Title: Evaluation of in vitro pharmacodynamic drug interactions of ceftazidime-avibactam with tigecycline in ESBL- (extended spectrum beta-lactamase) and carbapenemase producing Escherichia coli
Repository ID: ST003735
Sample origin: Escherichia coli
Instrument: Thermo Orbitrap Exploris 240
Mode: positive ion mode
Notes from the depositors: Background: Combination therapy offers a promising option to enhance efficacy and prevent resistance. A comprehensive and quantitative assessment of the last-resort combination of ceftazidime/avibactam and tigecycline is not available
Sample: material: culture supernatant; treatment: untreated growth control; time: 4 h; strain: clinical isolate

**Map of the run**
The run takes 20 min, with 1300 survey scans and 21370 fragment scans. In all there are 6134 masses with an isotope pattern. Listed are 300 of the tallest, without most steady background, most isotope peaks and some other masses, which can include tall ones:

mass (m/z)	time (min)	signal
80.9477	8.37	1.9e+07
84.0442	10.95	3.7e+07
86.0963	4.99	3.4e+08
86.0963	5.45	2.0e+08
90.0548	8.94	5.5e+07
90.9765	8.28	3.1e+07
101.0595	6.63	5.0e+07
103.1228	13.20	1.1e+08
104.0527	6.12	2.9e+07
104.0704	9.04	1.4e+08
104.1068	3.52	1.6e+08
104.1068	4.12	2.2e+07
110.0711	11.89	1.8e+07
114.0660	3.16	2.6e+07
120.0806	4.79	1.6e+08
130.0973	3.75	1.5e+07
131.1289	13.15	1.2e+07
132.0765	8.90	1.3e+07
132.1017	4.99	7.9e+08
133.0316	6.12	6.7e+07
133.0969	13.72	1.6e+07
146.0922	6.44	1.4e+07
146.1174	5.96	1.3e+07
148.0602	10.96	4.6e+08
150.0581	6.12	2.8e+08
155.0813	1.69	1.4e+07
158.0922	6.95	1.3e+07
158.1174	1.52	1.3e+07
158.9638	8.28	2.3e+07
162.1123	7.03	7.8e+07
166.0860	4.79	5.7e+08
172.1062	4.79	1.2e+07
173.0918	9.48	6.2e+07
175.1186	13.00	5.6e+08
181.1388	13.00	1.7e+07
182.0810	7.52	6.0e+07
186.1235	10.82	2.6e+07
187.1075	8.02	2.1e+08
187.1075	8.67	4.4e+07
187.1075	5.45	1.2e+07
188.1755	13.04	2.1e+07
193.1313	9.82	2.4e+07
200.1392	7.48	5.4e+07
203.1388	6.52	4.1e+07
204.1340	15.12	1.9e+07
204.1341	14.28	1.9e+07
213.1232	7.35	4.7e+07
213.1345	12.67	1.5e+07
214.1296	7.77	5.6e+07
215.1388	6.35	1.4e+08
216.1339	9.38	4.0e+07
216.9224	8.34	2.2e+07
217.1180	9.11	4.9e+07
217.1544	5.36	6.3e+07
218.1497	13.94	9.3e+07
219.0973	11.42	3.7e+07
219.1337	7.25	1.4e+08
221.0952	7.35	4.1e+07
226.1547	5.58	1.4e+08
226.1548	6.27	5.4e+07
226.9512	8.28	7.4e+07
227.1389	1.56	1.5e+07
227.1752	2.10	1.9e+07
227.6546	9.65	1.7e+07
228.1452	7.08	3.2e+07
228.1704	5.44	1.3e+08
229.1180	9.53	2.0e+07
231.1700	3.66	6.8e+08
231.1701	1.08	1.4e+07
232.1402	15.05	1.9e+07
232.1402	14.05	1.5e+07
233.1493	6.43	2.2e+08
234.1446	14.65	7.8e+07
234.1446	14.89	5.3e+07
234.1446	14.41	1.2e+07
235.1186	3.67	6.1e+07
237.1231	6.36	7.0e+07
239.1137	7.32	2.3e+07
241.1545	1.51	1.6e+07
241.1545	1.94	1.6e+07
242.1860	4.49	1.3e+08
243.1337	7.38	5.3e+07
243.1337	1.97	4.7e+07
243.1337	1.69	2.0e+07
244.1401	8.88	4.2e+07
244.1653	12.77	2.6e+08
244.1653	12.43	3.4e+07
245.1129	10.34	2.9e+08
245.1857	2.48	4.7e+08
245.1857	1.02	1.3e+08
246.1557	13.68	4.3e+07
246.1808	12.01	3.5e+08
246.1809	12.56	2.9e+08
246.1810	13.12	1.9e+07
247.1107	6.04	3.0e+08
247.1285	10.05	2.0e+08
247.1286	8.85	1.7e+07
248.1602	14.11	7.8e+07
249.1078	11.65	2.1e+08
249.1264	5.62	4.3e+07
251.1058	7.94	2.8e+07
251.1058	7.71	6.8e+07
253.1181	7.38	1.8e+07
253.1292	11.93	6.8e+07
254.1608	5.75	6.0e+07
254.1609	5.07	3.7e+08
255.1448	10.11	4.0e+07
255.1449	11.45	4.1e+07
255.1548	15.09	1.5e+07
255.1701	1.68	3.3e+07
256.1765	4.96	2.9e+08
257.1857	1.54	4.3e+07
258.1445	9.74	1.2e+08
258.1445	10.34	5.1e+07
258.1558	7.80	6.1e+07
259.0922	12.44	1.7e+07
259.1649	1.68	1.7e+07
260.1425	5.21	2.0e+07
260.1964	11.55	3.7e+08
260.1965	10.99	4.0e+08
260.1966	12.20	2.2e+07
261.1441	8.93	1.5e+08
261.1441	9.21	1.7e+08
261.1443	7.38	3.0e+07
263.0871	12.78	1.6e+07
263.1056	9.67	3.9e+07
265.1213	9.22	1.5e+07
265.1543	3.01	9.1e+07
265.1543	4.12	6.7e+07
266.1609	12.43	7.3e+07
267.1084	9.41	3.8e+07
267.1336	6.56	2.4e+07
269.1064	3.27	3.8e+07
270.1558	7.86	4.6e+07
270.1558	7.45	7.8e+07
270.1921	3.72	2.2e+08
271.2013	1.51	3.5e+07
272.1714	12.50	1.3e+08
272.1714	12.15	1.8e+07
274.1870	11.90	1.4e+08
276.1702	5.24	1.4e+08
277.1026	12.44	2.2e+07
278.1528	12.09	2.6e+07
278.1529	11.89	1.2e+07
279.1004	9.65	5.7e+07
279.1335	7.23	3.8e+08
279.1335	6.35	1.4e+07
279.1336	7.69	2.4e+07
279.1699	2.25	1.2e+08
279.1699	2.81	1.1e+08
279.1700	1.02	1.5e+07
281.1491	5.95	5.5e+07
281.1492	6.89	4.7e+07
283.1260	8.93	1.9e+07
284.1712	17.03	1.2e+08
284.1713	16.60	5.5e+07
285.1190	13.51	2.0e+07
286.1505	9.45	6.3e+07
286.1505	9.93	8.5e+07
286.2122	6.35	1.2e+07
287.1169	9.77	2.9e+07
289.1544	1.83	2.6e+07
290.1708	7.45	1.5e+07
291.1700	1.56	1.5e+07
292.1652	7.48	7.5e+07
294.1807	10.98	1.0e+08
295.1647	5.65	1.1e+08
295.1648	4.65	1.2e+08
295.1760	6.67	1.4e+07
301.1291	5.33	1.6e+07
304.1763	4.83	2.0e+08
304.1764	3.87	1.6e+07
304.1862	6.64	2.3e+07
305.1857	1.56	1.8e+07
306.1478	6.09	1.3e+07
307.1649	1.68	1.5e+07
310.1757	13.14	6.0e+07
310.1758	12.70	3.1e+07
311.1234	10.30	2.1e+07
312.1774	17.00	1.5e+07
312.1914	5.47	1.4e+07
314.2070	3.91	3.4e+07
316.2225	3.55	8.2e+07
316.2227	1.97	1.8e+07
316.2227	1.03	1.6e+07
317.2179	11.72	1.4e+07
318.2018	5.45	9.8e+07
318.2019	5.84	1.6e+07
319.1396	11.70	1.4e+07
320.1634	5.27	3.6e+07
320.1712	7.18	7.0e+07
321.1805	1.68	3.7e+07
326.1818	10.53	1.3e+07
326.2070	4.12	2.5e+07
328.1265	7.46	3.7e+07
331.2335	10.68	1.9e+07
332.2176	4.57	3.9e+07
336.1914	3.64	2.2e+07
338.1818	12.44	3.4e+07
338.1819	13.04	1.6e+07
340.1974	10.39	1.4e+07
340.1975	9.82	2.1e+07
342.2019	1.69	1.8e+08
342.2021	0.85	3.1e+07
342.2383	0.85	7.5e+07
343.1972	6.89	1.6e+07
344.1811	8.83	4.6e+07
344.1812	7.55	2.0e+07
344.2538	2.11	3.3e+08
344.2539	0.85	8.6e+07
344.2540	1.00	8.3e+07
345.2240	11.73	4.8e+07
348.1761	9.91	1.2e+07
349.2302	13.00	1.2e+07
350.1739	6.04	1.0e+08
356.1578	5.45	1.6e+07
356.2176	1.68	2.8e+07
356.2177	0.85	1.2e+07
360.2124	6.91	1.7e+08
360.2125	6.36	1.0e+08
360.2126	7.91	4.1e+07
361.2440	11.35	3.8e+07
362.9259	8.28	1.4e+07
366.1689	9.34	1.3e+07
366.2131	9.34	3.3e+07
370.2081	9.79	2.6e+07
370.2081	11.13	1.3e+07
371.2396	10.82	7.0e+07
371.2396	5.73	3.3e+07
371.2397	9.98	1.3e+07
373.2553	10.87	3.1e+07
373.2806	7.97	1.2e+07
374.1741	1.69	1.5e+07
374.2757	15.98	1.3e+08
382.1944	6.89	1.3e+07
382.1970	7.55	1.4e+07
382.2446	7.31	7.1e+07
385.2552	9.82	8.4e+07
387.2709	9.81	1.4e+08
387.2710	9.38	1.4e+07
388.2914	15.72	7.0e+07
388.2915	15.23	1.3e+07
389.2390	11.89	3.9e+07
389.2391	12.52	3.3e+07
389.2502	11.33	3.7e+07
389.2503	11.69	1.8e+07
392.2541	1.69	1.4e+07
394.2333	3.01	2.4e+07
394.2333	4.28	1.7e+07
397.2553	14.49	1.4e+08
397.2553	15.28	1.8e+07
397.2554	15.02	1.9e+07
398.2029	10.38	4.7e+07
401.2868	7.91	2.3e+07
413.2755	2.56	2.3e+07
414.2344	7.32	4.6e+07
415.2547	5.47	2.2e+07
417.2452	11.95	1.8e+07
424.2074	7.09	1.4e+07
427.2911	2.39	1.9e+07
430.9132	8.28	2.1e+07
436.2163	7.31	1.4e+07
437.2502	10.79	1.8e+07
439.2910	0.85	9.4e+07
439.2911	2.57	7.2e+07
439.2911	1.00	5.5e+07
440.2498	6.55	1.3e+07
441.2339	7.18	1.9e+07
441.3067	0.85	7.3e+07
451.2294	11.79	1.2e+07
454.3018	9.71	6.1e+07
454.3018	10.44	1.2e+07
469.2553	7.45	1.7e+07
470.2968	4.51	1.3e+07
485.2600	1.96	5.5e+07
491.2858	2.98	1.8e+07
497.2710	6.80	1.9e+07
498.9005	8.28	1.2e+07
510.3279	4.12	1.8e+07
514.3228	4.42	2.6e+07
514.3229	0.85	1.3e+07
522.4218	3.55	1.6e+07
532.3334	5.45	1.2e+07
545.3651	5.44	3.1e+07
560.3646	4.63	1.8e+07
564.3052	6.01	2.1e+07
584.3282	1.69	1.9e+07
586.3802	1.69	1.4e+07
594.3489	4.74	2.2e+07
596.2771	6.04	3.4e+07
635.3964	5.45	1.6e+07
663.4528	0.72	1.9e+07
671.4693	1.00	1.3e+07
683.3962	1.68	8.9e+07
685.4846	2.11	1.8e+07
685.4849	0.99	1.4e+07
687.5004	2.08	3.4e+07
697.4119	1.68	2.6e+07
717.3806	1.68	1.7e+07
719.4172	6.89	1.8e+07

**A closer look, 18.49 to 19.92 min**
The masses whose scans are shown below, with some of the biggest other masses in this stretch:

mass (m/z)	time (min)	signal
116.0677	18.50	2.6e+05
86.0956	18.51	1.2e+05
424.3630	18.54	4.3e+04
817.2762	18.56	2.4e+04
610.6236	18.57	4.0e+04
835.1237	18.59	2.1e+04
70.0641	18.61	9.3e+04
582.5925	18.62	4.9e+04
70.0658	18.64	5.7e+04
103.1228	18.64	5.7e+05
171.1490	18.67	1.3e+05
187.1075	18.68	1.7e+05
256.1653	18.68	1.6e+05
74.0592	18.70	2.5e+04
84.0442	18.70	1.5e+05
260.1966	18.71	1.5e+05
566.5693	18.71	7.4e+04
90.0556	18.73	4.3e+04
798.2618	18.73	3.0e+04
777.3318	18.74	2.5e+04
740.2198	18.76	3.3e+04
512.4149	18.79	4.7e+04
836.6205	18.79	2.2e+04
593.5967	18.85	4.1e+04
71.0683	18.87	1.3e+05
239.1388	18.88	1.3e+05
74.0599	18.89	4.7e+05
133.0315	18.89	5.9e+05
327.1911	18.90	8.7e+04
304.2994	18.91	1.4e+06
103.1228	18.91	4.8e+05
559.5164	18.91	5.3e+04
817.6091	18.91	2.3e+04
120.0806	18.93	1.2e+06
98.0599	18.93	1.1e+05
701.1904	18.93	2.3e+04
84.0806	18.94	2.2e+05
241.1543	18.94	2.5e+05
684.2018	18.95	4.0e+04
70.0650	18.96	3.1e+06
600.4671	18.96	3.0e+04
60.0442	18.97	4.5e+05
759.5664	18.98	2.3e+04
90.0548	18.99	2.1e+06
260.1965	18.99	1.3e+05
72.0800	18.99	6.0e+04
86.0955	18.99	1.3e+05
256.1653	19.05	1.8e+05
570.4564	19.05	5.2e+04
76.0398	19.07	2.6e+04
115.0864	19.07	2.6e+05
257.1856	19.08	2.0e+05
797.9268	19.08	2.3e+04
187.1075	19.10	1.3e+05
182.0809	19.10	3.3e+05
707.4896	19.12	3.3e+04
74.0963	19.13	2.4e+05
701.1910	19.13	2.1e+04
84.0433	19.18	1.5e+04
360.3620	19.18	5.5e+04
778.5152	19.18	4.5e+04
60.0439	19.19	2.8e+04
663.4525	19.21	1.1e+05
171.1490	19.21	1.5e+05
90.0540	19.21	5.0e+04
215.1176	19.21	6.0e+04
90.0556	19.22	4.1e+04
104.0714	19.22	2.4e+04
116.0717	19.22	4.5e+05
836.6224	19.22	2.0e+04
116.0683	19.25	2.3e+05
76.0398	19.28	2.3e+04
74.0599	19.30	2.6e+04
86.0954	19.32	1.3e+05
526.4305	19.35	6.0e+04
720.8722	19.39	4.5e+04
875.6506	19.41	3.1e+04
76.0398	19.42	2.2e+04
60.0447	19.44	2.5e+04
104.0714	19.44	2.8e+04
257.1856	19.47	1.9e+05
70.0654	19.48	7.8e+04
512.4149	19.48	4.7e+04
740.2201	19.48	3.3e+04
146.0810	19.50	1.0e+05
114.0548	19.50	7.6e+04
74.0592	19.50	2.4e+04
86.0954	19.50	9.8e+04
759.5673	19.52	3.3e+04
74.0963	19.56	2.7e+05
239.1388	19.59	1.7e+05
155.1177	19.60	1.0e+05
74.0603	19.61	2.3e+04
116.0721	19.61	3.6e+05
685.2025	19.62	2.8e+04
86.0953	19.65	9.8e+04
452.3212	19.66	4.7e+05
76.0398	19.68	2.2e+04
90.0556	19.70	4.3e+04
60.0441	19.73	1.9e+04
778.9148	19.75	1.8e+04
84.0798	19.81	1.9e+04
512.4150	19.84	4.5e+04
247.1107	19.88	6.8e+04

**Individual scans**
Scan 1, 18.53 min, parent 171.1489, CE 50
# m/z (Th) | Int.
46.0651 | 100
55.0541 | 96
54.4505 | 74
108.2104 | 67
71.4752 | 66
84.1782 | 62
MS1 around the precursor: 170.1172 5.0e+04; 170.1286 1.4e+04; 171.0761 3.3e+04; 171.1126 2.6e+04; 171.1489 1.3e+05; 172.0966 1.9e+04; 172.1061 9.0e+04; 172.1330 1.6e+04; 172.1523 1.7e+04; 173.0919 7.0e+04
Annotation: Ion formula C9H19N2O+; adduct and structure open. A better scan would help confirm this. Much of the strong signal is not assigned to this ion.

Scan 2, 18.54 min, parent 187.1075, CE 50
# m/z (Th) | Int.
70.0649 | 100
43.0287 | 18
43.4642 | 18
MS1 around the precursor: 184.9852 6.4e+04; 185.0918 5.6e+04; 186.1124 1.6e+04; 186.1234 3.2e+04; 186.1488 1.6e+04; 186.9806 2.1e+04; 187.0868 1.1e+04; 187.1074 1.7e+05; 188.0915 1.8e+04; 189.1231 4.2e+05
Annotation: Likely formula C8H14N2O3 ([M+H]+, ion C8H15N2O3+). (p = 0.88).
Peak assignments:
70.0649 C4H8N+ (C4H7NO3 lost)
Ranked candidates for C8H14N2O3 [M+H]+:
Alanyl-proline, CC(N)C(=O)N1CCCC1C(=O)O, p=0.05
Methyl prolylglycinate, COC(=O)CNC(=O)C1CCCN1, p=0.05
something else, p=0.90

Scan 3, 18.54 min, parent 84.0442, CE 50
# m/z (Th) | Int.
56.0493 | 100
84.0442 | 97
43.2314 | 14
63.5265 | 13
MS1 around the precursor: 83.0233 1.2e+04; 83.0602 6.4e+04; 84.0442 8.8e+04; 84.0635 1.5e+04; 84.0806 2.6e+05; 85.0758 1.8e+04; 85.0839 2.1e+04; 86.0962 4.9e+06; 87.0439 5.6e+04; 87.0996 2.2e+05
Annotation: Likely formula C4H5NO ([M+H]+, ion C4H6NO+). A better scan would help confirm this. (p = 0.84) The spectrum may be mixed.
Peak assignments:
56.0493 C3H6N+ (CO lost)
84.0442 C4H6NO+ (precursor)

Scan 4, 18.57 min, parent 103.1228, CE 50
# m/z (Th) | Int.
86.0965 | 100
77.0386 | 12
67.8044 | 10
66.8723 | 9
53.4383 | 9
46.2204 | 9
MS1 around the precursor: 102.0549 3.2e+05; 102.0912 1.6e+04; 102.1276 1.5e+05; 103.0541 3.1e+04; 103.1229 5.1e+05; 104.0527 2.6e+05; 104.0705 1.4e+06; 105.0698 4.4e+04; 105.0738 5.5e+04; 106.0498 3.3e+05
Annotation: [M+H]+ of C5H14N2, probably Cadaverine, NCCCCCN. (p = 0.86). Class: Organonitrogen compounds.
Peak assignments:
86.0965 C5H12N+ (NH3 lost)
Ranked candidates for C5H14N2 [M+H]+:
Cadaverine, NCCCCCN, p=0.86
something else, p=0.14

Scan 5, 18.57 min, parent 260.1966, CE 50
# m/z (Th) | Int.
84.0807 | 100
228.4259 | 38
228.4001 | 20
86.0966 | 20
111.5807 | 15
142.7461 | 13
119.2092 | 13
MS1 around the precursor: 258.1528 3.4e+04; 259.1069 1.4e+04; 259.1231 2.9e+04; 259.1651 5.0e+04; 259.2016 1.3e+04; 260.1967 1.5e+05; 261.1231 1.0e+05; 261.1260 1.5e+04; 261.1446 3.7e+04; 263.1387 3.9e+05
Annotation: Likely formula C12H25N3O3 ([M+H]+, ion C12H26N3O3+). (p = 0.97). Class: Carboxylic acids and derivatives.
Peak assignments:
84.0807 C5H10N+ (C7H16N2O3 lost)
86.0966 C5H12N+ (C7H14N2O3 lost)

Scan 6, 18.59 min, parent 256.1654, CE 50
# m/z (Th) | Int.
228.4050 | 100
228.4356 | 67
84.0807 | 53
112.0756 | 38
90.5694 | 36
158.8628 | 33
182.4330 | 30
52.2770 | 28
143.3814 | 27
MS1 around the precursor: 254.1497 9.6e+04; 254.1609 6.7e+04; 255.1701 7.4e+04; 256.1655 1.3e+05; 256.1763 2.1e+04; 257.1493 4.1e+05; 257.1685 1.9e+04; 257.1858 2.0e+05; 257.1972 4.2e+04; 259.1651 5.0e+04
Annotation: Ion formula C12H22N3O3+; adduct and structure open. A better scan would help confirm this. Much of the strong signal is not assigned to this ion.

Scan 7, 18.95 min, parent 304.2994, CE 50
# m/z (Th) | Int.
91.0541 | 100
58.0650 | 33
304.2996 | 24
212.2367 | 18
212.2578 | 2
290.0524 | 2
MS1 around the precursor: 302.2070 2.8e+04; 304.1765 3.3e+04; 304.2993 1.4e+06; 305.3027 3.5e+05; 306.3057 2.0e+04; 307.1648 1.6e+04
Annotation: Ion formula C21H38N+; adduct and structure open. (p = 1.00). Class: Benzene and substituted derivatives.
Peak assignments:
58.0650 C3H8N+
91.0541 C7H7+
212.2367 C14H30N+ (C7H8 lost)
304.2996 C21H38N+ (precursor)

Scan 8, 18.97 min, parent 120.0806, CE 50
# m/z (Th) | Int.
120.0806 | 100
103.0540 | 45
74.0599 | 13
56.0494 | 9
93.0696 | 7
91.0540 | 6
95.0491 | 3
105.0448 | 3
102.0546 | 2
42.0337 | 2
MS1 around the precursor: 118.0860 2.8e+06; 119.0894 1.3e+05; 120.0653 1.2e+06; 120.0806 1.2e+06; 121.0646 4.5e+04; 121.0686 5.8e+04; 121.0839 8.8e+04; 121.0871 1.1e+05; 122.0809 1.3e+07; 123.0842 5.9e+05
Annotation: Ion formula C8H10N+; adduct and structure open. May be an in-source fragment. (p = 1.00).
Peak assignments:
56.0494 C3H6N+ (C5H4 lost)
91.0540 C7H7+ (CH3N lost)
93.0696 C7H9+ (HCN lost)
103.0540 C8H7+ (NH3 lost)
120.0806 C8H10N+ (precursor)

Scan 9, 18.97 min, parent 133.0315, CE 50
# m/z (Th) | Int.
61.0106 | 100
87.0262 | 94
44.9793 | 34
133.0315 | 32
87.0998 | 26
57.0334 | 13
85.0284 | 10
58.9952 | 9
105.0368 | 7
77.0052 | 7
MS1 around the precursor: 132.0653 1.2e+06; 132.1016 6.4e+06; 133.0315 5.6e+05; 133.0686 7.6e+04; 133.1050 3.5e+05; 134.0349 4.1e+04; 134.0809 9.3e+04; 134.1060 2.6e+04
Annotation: Ion formula C5H9O2S+; adduct and structure open. (p = 1.00).
Peak assignments:
44.9793 CHS+ (C4H8O2 lost)
57.0334 C3H5O+ (C2H4OS lost)
58.9952 C2H3S+ (C3H6O2 lost)
61.0106 C2H5S+ (C3H4O2 lost)
77.0052 C2H5OS+ (C3H4O lost)
85.0284 C4H5O2+ (CH4S lost)
87.0262 C4H7S+ (CH2O2 lost)
105.0368 C4H9OS+ (CO lost)
133.0315 C5H9O2S+ (precursor)

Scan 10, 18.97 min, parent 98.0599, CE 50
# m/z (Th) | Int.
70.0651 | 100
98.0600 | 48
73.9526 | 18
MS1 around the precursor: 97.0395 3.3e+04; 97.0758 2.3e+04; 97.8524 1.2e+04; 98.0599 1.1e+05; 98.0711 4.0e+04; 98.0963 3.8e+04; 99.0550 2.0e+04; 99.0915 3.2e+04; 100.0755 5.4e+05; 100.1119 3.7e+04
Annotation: Ion formula C5H8NO+; adduct and structure open. (p = 1.00).
Peak assignments:
70.0651 C4H8N+ (CO lost)
98.0600 C5H8NO+ (precursor)
Ranked candidates:
Proline, O=C(O)C1CCCN1 as [M+H-H2O]+, p=0.06
3-prop-2-enylaziridin-2-one, C=CCC1NC1=O as [M+H]+, p=0.04
something else, p=0.90

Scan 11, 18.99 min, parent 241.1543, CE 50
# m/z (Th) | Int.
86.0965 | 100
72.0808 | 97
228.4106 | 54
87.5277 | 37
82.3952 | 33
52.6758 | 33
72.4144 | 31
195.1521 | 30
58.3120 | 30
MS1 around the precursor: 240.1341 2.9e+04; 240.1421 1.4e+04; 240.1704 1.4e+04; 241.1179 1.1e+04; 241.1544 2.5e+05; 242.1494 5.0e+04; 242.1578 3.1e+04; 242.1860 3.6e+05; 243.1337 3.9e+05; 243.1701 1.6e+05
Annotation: Ion formula C12H21N2O3+; adduct and structure open.

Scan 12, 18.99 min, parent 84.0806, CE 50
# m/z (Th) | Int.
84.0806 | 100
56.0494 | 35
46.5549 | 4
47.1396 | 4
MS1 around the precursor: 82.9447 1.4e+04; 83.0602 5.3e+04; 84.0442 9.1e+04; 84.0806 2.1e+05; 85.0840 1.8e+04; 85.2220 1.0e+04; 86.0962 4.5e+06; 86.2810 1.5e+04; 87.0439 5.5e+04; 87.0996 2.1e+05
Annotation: Ion formula C5H10N+; adduct and structure open. A better scan would help confirm this. (p = 0.98).
Peak assignments:
56.0494 C3H6N+ (C2H4 lost)
84.0806 C5H10N+ (precursor)
Ranked candidates for C5H9N [M+H]+:
Pentanenitrile, CCCCC#N, p=0.09
2-Methylbutyronitrile, CCC(C)C#N, p=0.05
something else, p=0.86

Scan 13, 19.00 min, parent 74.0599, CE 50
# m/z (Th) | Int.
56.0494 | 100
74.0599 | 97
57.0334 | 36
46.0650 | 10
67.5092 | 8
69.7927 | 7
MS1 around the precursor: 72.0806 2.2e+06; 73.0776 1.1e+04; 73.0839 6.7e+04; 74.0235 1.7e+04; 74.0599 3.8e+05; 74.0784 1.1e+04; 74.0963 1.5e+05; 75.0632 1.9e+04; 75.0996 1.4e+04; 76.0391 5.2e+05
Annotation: Likely formula C3H7NO ([M+H]+, ion C3H8NO+). (p = 0.89).
Peak assignments:
46.0650 C2H8N+ (CO lost)
56.0494 C3H6N+ (H2O lost)
57.0334 C3H5O+ (NH3 lost)
74.0599 C3H8NO+ (precursor)
Ranked candidates for C3H7NO [M+H]+:
Aminoacetone, CC(=O)CN, p=0.39
Propanamide, CCC(N)=O, p=0.09
2-aminoprop-2-en-1-ol, C=C(N)CO, p=0.03
something else, p=0.49

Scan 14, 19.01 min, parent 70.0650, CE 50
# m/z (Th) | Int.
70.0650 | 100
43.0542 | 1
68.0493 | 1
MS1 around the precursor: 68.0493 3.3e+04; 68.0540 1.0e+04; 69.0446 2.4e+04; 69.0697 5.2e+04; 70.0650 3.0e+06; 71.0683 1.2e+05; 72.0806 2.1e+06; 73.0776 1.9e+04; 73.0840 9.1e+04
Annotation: Ion formula C4H8N+; adduct and structure open. (p = 0.99).
Peak assignments:
43.0542 C3H7+ (HCN lost)
70.0650 C4H8N+ (precursor)

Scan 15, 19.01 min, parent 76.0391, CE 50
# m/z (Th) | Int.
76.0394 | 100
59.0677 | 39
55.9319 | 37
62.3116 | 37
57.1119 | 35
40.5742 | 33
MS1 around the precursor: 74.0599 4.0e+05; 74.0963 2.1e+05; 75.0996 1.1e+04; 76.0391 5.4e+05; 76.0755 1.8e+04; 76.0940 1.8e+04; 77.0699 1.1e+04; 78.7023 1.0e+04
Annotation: Ion formula probably C2H6NO2+. A better scan would help confirm this.

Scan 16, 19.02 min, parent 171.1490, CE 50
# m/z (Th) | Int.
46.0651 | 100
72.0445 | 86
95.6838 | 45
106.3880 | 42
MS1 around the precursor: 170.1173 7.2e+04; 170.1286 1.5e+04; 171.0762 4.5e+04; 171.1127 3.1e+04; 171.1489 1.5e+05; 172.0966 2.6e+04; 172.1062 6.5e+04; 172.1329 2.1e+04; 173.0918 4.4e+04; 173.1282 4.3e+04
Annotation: Likely formula C9H18N2O ([M+H]+, ion C9H19N2O+). (p = 0.92). Class: Organic carbonic acids and derivatives. A better scan would help confirm this.
Peak assignments:
46.0651 C2H8N+ (C7H11NO lost)
72.0445 C3H6NO+ (C6H13N lost)
Ranked candidates for C9H18N2O [M+H]+:
3-Cyclohexyl-1,1-dimethylurea, CN(C)C(=O)NC1CCCCC1, p=0.35
something else, p=0.65

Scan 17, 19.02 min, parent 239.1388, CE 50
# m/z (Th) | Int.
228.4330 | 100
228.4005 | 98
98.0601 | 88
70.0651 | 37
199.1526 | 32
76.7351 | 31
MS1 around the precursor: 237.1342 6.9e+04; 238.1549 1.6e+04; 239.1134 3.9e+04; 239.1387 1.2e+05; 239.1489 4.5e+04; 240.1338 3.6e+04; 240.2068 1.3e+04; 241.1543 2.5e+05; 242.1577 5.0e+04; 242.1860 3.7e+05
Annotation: Ion formula C12H19N2O3+; adduct and structure open. A better scan would help confirm this. Much of the strong signal is not assigned to this ion.

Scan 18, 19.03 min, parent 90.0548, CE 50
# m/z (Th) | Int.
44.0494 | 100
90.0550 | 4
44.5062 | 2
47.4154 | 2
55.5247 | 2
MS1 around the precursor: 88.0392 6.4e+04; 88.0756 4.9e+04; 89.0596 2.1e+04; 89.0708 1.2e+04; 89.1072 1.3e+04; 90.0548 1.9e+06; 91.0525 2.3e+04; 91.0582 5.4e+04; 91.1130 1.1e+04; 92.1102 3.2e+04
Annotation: Likely formula C3H7NO2 ([M+H]+, ion C3H8NO2+). A better scan would help confirm this. (p = 0.78).
Peak assignments:
44.0494 C2H6N+ (CH2O2 lost)
90.0550 C3H8NO2+ (precursor)
Ranked candidates for C3H7NO2 [M+H]+:
Sarcosine, CNCC(=O)O, p=0.33
something else, p=0.67

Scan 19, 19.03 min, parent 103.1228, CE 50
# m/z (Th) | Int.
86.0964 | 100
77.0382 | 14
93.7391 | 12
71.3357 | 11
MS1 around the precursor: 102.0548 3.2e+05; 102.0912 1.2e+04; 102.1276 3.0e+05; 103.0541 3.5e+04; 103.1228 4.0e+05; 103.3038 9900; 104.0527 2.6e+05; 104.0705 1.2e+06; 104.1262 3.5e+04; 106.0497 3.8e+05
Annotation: [M+H]+ of C5H14N2, probably Cadaverine, NCCCCCN. (p = 0.86). Class: Organonitrogen compounds.
Peak assignments:
86.0964 C5H12N+ (NH3 lost)
Ranked candidates for C5H14N2 [M+H]+:
Cadaverine, NCCCCCN, p=0.86
something else, p=0.14

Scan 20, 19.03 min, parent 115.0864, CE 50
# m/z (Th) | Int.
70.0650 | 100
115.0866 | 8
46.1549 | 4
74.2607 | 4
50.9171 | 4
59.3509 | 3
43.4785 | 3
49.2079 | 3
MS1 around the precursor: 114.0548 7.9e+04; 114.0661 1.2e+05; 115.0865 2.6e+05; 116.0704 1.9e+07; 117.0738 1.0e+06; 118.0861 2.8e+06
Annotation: Likely formula C5H10N2O ([M+H]+, ion C5H11N2O+). (p = 0.78). Class: Carboxylic acids and derivatives. A better scan would help confirm this.
Peak assignments:
70.0650 C4H8N+ (CH3NO lost)
115.0866 C5H11N2O+ (precursor)
Ranked candidates for C5H10N2O [M+H]+:
prolinamide, NC(=O)C1CCCN1, p=0.29
something else, p=0.71

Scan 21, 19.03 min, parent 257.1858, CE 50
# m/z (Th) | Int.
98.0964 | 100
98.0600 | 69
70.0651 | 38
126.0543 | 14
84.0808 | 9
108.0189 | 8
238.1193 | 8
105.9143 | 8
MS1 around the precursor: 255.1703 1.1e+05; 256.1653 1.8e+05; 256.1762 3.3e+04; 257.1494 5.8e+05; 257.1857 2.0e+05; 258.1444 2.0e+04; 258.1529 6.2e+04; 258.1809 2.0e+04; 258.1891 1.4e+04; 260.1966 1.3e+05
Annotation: Ion formula probably C13H25N2O3+. (p = 0.83) The spectrum may be mixed.
Peak assignments:
70.0651 C4H8N+ (C9H17NO3 lost)
84.0808 C5H10N+ (C8H15NO3 lost)
98.0600 C5H8NO+ (C8H17NO2 lost)
98.0964 C6H12N+ (C7H13NO3 lost)
126.0543 C6H8NO2+ (C7H17NO lost)

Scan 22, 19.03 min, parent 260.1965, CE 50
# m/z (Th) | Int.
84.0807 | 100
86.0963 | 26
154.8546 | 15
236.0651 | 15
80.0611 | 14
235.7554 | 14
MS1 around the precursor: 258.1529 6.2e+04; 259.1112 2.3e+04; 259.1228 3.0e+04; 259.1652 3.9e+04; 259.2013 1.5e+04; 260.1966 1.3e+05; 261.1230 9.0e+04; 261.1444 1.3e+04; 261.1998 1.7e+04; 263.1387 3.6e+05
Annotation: Tentatively H-Lys-Leu-OH, CC(C)CC(NC(=O)C(N)CCCCN)C(=O)O or a related isomer (C12H25N3O3, [M+H]+). (p = 0.63). Class: Carboxylic acids and derivatives.
Peak assignments:
84.0807 C5H10N+ (C7H16N2O3 lost)
86.0963 C5H12N+ (C7H14N2O3 lost)
Ranked candidates for C12H25N3O3 [M+H]+:
H-Lys-Leu-OH, CC(C)CC(NC(=O)C(N)CCCCN)C(=O)O, p=0.14
something else, p=0.86

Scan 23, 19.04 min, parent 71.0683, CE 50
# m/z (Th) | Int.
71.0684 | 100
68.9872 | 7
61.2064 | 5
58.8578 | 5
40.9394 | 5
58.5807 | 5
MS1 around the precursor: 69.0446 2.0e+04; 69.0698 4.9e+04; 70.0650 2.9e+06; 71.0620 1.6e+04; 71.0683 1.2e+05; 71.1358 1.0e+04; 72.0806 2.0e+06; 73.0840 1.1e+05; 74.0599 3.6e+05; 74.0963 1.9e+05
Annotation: Ion formula C4H8N+; adduct and structure open. What was isolated is the M+1 isotope of that ion.

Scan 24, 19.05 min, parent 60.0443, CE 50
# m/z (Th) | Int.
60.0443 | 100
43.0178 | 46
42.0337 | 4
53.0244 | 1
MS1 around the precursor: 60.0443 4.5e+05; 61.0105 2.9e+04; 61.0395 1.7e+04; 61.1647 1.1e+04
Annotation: Ion formula C2H6NO+; adduct and structure open. (p = 0.99).
Peak assignments:
42.0337 C2H4N+ (H2O lost)
43.0178 C2H3O+ (NH3 lost)
60.0443 C2H6NO+ (precursor)
Ranked candidates for C2H5NO [M+H]+:
N-Methylformamide, CNC=O, p=0.06
Aminoacetaldehyde, NCC=O, p=0.05
Acetamide, CC(N)=O, p=0.04
something else, p=0.85

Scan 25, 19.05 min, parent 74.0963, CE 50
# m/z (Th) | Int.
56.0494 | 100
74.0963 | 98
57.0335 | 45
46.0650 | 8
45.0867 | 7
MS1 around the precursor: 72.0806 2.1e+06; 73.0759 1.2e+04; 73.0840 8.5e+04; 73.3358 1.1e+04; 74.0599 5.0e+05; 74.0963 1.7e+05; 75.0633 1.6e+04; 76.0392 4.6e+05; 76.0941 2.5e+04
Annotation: Ion formula probably C4H12N+. The spectrum may be mixed.

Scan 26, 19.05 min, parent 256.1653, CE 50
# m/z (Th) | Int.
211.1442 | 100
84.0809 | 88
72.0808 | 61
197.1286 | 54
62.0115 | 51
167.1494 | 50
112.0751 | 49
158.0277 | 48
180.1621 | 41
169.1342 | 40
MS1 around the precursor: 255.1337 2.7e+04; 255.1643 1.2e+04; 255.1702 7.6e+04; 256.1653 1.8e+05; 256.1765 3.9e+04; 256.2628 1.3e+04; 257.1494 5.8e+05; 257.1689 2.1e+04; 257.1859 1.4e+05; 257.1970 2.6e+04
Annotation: Ion formula probably C12H22N3O3+. (p = 0.72).
Peak assignments:
72.0808 C4H10N+ (C8H12N2O3 lost)
84.0809 C5H10N+ (C7H12N2O3 lost)
112.0751 C6H10NO+ (C6H12N2O2 lost)
169.1342 C9H17N2O+ (C3H5NO2 lost)
197.1286 C10H17N2O2+ (C2H5NO lost)
211.1442 C11H19N2O2+ (CH3NO lost)

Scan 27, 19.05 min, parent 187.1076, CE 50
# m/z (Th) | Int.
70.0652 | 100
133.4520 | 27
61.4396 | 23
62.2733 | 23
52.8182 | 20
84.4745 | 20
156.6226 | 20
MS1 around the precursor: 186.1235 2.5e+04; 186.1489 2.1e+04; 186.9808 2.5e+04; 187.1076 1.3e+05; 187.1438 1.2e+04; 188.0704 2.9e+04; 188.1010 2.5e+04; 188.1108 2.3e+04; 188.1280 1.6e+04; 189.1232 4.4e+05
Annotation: Ion formula C8H15N2O3+; adduct and structure open. A better scan would help confirm this. Much of the strong signal is not assigned to this ion.

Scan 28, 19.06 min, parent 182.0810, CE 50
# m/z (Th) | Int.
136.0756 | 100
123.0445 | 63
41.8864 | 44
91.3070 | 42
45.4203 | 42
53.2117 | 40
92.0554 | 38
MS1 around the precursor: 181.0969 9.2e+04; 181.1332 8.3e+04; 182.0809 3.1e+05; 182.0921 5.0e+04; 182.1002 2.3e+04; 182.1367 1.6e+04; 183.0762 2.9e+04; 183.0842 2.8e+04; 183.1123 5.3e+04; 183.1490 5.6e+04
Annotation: Likely formula C9H11NO3 ([M+H]+, ion C9H12NO3+). Much of the strong signal is not assigned to this ion.

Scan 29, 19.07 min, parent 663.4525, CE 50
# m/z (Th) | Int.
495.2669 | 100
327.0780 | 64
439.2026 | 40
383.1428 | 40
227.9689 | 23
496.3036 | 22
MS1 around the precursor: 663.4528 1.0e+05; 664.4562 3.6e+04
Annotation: Formula: undetermined. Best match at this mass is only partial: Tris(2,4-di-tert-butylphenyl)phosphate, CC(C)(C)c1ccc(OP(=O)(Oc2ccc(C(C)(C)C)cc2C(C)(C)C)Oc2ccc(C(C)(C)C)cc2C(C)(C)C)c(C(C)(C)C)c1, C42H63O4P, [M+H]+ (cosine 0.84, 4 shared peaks).

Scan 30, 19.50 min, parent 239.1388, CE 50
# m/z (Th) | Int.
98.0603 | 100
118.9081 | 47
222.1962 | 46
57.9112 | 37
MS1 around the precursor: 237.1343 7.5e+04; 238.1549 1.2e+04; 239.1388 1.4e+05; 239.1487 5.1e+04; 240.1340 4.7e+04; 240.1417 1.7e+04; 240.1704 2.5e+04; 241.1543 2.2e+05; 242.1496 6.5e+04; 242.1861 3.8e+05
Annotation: Ion formula probably C12H19N2O3+. Much of the strong signal is not assigned to this ion.

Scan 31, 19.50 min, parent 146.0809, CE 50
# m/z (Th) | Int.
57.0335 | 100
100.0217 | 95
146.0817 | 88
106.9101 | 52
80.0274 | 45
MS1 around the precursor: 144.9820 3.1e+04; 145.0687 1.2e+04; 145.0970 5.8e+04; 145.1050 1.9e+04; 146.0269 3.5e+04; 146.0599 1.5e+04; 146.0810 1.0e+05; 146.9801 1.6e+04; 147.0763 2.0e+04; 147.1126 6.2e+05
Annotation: Ion formula C6H12NO3+; adduct and structure open.

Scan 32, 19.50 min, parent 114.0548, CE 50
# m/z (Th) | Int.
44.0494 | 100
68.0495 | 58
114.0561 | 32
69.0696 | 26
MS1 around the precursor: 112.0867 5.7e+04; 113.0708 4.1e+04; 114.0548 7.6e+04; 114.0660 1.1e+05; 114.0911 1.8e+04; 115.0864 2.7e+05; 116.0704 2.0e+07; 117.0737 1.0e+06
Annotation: Likely formula C5H7NO2 ([M+H]+, ion C5H8NO2+). (p = 0.83) Class: Carboxylic acids and derivatives. The spectrum may be mixed.
Peak assignments:
44.0494 C2H6N+ (C3H2O2 lost)
68.0495 C4H6N+ (CH2O2 lost)
114.0561 C5H8NO2+ (precursor)
Ranked candidates:
1-Pyrroline-5-carboxylic acid, O=C(O)C1CCC=N1 as [M+H]+, p=0.11
Acetic acid, 2-(prop-2-ynylamino)-, C#CCNCC(=O)O as [M+H]+, p=0.06
Propargylglycine, C#CCC(N)C(=O)O as [M+H]+, p=0.06
4-hydroxyproline, O=C(O)C1CC(O)CN1 as [M+H-H2O]+, p=0.03
something else, p=0.74

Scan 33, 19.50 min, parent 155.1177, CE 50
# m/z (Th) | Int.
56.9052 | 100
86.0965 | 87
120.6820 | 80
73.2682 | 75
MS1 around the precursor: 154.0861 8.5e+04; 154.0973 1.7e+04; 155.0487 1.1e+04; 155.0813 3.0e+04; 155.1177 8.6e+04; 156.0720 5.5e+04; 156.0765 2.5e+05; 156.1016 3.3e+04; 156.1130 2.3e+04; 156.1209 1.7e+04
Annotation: Likely formula C8H14N2O ([M+H]+, ion C8H15N2O+). Much of the strong signal is not assigned to this ion.

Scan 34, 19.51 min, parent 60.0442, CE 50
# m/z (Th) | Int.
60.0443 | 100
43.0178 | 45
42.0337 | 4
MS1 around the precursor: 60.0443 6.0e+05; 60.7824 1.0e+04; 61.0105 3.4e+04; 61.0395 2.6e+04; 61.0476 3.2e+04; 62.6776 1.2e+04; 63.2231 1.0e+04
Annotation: Ion formula C2H6NO+; adduct and structure open. (p = 1.00). Class: Carboximidic acids and derivatives.
Peak assignments:
42.0337 C2H4N+ (H2O lost)
43.0178 C2H3O+ (NH3 lost)
60.0443 C2H6NO+ (precursor)

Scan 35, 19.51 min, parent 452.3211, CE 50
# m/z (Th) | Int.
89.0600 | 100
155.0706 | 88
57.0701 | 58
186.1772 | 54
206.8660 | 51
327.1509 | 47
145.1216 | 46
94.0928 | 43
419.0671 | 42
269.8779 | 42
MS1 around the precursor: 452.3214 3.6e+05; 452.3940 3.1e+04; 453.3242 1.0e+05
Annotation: Ion formula C22H46NO8+; adduct and structure open. A better scan would help confirm this. Much of the strong signal is not assigned to this ion.

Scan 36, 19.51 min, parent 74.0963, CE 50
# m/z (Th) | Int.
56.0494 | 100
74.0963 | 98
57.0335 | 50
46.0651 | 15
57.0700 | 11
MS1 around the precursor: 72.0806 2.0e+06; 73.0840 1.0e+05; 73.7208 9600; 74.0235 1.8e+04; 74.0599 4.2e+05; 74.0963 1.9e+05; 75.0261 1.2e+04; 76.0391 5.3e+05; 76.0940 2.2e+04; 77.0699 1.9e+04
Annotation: Likely formula C4H11N ([M+H]+, ion C4H12N+). The spectrum may be mixed.

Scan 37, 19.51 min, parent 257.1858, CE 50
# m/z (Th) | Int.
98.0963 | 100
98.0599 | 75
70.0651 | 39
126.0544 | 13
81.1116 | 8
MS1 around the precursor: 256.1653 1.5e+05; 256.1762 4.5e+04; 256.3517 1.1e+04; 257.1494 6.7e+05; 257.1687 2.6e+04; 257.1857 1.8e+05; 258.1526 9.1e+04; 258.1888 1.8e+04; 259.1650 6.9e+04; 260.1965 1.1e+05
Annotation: Ion formula probably C13H25N2O3+. (p = 0.83) The spectrum may be mixed.
Peak assignments:
70.0651 C4H8N+ (C9H17NO3 lost)
98.0599 C5H8NO+ (C8H17NO2 lost)
98.0963 C6H12N+ (C7H13NO3 lost)
126.0544 C6H8NO2+ (C7H17NO lost)

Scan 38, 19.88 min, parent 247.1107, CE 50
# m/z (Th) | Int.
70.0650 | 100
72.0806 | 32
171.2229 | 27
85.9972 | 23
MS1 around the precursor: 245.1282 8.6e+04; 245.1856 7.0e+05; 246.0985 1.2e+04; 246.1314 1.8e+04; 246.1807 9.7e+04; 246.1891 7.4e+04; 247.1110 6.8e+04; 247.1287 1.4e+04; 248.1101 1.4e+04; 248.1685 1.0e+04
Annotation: Ion formula probably C10H19N2O3S+. (p = 0.51).
Peak assignments:
70.0650 C4H8N+ (C6H11NO3S lost)
72.0806 C4H10N+ (C6H9NO3S lost)

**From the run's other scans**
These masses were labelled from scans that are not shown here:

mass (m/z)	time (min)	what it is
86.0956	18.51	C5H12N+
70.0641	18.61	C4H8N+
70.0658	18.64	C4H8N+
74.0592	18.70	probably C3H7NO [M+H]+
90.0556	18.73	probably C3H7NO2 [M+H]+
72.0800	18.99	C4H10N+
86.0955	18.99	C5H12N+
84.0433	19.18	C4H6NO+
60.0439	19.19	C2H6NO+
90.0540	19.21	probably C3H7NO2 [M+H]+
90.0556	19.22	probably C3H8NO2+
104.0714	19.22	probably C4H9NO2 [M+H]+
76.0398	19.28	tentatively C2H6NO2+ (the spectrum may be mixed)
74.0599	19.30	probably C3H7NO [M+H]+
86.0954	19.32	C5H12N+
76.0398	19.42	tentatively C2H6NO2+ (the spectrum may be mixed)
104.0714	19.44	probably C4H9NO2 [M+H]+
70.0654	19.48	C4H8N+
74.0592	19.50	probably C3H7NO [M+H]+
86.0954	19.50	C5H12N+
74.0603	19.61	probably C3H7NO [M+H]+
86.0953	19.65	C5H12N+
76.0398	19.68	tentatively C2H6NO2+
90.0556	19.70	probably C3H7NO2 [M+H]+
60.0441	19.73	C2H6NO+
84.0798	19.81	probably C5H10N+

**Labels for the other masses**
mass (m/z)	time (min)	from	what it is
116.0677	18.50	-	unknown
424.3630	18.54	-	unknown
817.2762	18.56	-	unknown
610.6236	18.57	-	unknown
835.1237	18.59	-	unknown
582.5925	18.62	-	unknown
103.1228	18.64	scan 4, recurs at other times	likely Cadaverine, C5H14N2 [M+H]+ (perhaps background, or a peak's tail)
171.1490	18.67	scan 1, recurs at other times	probably C9H19N2O+ (the spectrum may be mixed) (perhaps background, or a peak's tail)
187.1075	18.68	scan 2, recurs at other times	probably C8H14N2O3 [M+H]+ (perhaps background, or a peak's tail)
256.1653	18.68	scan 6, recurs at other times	probably C12H22N3O3+ (the spectrum may be mixed) (perhaps background, or a peak's tail)
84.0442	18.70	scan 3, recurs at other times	probably C4H5NO [M+H]+ (the spectrum may be mixed) (perhaps background, or a peak's tail)
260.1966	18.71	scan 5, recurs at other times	probably C12H25N3O3 [M+H]+ (perhaps background, or a peak's tail)
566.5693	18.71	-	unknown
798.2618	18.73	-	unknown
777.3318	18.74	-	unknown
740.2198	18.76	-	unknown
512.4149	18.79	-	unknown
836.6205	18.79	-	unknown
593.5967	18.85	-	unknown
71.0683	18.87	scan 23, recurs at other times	perhaps an isotope peak of C4H8N+ (perhaps background, or a peak's tail)
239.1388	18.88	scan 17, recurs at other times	probably C12H19N2O3+ (the spectrum may be mixed) (perhaps background, or a peak's tail)
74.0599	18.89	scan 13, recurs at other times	probably C3H7NO [M+H]+ (perhaps background, or a peak's tail)
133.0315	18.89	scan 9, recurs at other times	C5H9O2S+ (perhaps background, or a peak's tail)
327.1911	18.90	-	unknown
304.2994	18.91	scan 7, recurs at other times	C21H38N+ (perhaps background, or a peak's tail)
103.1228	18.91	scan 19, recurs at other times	likely Cadaverine, C5H14N2 [M+H]+ (perhaps background, or a peak's tail)
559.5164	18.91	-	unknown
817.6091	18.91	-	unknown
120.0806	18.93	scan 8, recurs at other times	C8H10N+ (perhaps background, or a peak's tail)
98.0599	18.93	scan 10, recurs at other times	C5H8NO+ (perhaps background, or a peak's tail)
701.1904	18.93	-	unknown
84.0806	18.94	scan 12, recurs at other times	probably C5H10N+ (perhaps background, or a peak's tail)
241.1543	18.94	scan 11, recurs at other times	probably C12H21N2O3+ (perhaps background, or a peak's tail)
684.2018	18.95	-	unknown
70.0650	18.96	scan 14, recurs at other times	C4H8N+ (perhaps background, or a peak's tail)
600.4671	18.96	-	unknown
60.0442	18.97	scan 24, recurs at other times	C2H6NO+ (perhaps background, or a peak's tail)
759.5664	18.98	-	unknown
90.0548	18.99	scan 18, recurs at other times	probably C3H7NO2 [M+H]+ (perhaps background, or a peak's tail)
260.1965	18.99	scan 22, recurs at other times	tentatively H-Lys-Leu-OH or an isomer, C12H25N3O3 [M+H]+ (perhaps background, or a peak's tail)
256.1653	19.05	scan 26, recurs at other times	tentatively C12H22N3O3+ (perhaps background, or a peak's tail)
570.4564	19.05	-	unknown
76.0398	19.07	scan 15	tentatively C2H6NO2+
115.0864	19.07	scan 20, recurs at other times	probably C5H10N2O [M+H]+ (perhaps background, or a peak's tail)
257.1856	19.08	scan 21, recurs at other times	tentatively C13H25N2O3+ (the spectrum may be mixed) (perhaps background, or a peak's tail)
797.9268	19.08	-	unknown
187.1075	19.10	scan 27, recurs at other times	probably C8H15N2O3+ (the spectrum may be mixed) (perhaps background, or a peak's tail)
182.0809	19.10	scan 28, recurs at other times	probably C9H11NO3 [M+H]+ (the spectrum may be mixed) (perhaps background, or a peak's tail)
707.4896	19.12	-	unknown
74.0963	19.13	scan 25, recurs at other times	tentatively C4H12N+ (the spectrum may be mixed) (perhaps background, or a peak's tail)
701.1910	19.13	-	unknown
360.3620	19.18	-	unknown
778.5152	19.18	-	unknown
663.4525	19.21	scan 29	unknown
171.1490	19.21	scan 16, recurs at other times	probably C9H18N2O [M+H]+ (perhaps background, or a peak's tail)
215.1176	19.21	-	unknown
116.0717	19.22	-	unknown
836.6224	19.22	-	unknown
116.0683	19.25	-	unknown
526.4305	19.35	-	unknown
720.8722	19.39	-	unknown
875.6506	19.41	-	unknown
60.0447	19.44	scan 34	C2H6NO+
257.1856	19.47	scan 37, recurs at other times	tentatively C13H25N2O3+ (the spectrum may be mixed) (perhaps background, or a peak's tail)
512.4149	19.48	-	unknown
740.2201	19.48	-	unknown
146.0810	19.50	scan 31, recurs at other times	probably C6H12NO3+ (perhaps background, or a peak's tail)
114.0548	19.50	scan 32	probably C5H7NO2 [M+H]+ (the spectrum may be mixed)
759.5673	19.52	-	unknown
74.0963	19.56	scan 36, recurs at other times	probably C4H11N [M+H]+ (the spectrum may be mixed) (perhaps background, or a peak's tail)
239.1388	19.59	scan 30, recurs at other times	tentatively C12H19N2O3+ (the spectrum may be mixed) (perhaps background, or a peak's tail)
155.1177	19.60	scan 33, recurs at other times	probably C8H14N2O [M+H]+ (the spectrum may be mixed) (perhaps background, or a peak's tail)
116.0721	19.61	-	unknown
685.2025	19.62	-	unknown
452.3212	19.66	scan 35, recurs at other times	probably C22H46NO8+ (the spectrum may be mixed) (perhaps background, or a peak's tail)
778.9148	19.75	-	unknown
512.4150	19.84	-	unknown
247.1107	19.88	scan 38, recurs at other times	tentatively C10H19N2O3S+ (perhaps background, or a peak's tail)